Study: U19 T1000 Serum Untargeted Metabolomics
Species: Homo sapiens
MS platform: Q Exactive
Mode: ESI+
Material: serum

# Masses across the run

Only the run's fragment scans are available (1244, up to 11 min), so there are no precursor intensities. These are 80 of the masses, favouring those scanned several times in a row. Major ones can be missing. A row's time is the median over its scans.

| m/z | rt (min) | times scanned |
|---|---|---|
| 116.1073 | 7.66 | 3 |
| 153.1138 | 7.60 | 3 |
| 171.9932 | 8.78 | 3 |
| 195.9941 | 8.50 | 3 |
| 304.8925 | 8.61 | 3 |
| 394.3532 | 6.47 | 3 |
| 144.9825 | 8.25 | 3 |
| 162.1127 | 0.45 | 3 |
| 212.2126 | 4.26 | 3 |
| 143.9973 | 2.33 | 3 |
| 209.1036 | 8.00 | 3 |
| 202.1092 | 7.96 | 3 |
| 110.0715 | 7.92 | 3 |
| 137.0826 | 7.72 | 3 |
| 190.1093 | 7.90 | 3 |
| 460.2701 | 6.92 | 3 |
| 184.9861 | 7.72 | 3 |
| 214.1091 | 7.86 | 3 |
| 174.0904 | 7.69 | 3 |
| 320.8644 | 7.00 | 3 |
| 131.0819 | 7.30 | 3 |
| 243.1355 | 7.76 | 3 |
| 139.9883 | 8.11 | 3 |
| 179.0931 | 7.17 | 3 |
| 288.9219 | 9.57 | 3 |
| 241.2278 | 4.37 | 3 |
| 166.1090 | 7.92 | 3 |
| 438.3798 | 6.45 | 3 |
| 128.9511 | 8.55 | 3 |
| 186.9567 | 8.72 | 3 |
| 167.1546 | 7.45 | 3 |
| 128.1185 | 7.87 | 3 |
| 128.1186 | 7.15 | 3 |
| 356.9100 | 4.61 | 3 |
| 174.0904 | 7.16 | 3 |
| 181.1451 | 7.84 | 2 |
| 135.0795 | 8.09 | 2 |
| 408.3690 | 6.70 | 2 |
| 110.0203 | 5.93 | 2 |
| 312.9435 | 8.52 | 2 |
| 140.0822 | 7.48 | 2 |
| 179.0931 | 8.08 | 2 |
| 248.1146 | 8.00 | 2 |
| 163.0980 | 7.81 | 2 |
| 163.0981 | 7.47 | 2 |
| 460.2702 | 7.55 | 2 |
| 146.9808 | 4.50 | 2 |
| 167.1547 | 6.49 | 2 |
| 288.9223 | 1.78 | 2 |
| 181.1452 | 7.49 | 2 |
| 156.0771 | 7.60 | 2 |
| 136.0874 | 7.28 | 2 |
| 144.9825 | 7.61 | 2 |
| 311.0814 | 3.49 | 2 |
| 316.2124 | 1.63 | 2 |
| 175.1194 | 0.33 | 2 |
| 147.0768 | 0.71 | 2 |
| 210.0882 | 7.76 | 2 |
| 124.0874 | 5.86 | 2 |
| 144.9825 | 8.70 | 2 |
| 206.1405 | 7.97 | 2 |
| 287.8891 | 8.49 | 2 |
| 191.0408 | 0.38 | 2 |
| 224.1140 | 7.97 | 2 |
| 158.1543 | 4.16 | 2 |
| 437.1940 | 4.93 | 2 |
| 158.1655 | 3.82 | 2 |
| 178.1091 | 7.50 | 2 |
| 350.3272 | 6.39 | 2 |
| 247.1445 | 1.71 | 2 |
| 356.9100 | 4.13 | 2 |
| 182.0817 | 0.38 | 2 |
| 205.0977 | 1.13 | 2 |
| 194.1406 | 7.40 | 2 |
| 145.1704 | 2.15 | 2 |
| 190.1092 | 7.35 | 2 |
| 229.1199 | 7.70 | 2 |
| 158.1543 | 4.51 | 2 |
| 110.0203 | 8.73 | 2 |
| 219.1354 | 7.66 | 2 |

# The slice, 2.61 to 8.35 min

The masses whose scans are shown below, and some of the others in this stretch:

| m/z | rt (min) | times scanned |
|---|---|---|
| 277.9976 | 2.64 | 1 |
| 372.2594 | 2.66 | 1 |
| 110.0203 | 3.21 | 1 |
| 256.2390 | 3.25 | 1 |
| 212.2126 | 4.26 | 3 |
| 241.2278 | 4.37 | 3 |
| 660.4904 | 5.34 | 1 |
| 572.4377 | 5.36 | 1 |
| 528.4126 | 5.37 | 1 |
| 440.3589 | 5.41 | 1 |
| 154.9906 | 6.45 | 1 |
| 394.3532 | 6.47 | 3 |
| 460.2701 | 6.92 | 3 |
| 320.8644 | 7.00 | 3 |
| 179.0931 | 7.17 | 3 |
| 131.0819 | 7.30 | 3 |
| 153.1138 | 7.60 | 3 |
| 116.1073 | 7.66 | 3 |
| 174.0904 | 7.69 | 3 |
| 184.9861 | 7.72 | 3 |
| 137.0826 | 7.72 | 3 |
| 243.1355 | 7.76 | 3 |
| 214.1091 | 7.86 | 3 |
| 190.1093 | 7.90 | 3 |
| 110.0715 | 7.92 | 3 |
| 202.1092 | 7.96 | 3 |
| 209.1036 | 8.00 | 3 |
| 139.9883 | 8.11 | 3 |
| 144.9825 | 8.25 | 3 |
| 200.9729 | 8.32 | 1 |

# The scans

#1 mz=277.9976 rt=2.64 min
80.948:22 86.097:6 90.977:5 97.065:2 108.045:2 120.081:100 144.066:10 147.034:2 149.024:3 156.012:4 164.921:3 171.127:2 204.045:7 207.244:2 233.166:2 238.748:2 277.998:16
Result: Ion formula probably C9H7Cl2N5Na+. This ion alone may not settle the call. Some main peaks are unassigned, so the spectrum may be mixed.

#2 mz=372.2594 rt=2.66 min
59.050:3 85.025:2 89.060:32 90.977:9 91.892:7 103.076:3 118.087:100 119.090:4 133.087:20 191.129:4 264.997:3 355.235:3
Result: Ion formula C16H38NO8+; adduct and structure open. Confidence 0.97. Class: Organooxygen compounds. A better scan would help confirm this.
Annotated peaks: 89.060 = C4H9O2+; 133.087 = C6H13O3+

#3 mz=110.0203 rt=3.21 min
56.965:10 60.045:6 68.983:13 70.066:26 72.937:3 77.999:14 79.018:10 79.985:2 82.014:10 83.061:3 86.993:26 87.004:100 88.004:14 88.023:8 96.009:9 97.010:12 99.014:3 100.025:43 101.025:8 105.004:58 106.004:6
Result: Reads as inorganic or metal-containing ion. Confidence 0.91.

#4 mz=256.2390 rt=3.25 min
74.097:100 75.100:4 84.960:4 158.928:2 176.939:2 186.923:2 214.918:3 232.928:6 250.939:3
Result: Low-mass fragments fit 74.097 C4H12N+. Formula candidates: C14H30N3O+ 0.13.

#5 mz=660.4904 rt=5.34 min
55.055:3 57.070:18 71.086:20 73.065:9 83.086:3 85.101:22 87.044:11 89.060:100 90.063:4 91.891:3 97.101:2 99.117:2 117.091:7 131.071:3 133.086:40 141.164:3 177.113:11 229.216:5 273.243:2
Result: Tentatively CCCCCCCCCCOCCOCCOCCOCCOCCOCCOCCOCCOCCOCCOCCO or a related isomer (C32H66O12, [M+NH4]+). Confidence 0.60. Class: Organooxygen compounds.
Annotated peaks: 57.070 = C4H9+; 71.086 = C5H11+; 73.065 = C4H9O+; 85.101 = C6H13+; 87.044 = C4H7O2+; 89.060 = C4H9O2+; 117.091 = C6H13O2+; 133.086 = C6H13O3+; 177.113 = C8H17O4+; 229.216 = C14H29O2+

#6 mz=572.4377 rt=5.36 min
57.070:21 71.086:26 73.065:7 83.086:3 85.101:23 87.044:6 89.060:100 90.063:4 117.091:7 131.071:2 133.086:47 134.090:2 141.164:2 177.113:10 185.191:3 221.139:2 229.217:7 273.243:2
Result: Tentatively CCCCCCCCCCOCCOCCOCCOCCOCCOCCOCCOCCOCCO or a related isomer (C28H58O10, [M+NH4]+). Confidence 0.54. Class: Organooxygen compounds.
Annotated peaks: 57.070 = C4H9+; 71.086 = C5H11+; 73.065 = C4H9O+; 85.101 = C6H13+; 87.044 = C4H7O2+; 89.060 = C4H9O2+; 117.091 = C6H13O2+; 133.086 = C6H13O3+; 177.113 = C8H17O4+; 229.217 = C14H29O2+

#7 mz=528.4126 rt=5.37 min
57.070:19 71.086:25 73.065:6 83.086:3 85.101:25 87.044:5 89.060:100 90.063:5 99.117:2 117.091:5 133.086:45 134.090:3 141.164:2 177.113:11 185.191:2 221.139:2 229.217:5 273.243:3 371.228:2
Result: [M+NH4]+ of C26H54O9; probably CCCCCCCCCCOCCOCCOCCOCCOCCOCCOCCOCCO or a near isomer. Confidence 0.71. Class: Organooxygen compounds.
Annotated peaks: 57.070 = C4H9+; 71.086 = C5H11+; 73.065 = C4H9O+; 85.101 = C6H13+; 87.044 = C4H7O2+; 89.060 = C4H9O2+; 117.091 = C6H13O2+; 133.086 = C6H13O3+; 177.113 = C8H17O4+; 229.217 = C14H29O2+

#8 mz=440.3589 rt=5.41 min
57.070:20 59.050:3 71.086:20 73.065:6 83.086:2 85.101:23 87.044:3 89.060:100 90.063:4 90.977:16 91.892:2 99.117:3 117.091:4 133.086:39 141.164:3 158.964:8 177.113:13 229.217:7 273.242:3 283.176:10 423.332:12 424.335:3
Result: Tentatively CCCCCCCCCCOCCOCCOCCOCCOCCOCCO or a related isomer (C22H46O7, [M+NH4]+). Confidence 0.63. Class: Organooxygen compounds.
Annotated peaks: 57.070 = C4H9+; 71.086 = C5H11+; 73.065 = C4H9O+; 85.101 = C6H13+; 89.060 = C4H9O2+; 133.086 = C6H13O3+; 177.113 = C8H17O4+; 229.217 = C14H29O2+; 283.176 = C12H27O7+; 423.332 = C22H47O7+ loss of NH3

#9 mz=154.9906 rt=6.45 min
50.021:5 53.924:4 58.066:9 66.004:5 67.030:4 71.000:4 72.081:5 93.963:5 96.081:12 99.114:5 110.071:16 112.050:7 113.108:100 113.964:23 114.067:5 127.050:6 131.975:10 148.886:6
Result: Reads as inorganic or metal-containing ion. A better scan would help confirm this. Confidence 0.78.

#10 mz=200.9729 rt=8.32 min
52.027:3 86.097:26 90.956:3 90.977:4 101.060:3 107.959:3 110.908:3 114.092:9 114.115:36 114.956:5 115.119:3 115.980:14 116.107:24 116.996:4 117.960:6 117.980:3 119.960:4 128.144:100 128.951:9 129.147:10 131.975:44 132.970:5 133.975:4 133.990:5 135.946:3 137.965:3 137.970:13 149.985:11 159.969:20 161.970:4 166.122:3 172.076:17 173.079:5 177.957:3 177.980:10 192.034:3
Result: Reads as inorganic or metal-containing ion. A better scan would help confirm this. Confidence 0.78.

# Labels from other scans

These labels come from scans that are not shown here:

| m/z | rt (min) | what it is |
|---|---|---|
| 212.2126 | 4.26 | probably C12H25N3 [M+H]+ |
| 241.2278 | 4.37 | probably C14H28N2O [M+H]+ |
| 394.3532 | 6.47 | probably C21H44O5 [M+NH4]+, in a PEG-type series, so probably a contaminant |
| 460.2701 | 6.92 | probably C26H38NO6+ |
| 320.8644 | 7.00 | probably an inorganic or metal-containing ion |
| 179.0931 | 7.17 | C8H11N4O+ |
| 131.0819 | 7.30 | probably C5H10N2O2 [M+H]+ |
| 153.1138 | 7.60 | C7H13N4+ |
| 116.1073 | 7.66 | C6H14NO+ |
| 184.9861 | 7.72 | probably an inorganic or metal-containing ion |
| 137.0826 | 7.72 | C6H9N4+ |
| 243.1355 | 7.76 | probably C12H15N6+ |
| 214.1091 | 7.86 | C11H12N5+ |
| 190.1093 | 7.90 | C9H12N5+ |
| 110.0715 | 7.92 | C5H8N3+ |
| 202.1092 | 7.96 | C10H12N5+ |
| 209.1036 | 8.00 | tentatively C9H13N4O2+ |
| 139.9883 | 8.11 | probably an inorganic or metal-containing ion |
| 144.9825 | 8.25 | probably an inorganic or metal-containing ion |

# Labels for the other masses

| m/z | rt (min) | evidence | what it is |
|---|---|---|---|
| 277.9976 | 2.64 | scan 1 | tentatively C9H7Cl2N5Na+ (the spectrum may be mixed) |
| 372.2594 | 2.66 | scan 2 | probably C16H38NO8+ |
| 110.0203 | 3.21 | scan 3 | probably an inorganic or metal-containing ion |
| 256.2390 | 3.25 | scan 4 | unlabelled |
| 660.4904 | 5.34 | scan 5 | tentatively CCCCCCCCCCOCCOCCOCCOCCOCCOCCOCCOCCOCCOCCOCCO or an isomer, C32H66O12 [M+NH4]+, usually a lab contaminant |
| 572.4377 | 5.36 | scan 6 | tentatively CCCCCCCCCCOCCOCCOCCOCCOCCOCCOCCOCCOCCO or an isomer, C28H58O10 [M+NH4]+, usually a lab contaminant |
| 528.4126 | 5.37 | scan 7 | likely CCCCCCCCCCOCCOCCOCCOCCOCCOCCOCCOCCO or an isomer, C26H54O9 [M+NH4]+, usually a lab contaminant |
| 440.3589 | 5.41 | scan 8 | tentatively CCCCCCCCCCOCCOCCOCCOCCOCCOCCO or an isomer, C22H46O7 [M+NH4]+, usually a lab contaminant |
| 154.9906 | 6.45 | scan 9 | probably an inorganic or metal-containing ion |
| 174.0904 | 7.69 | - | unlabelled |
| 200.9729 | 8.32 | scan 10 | probably an inorganic or metal-containing ion |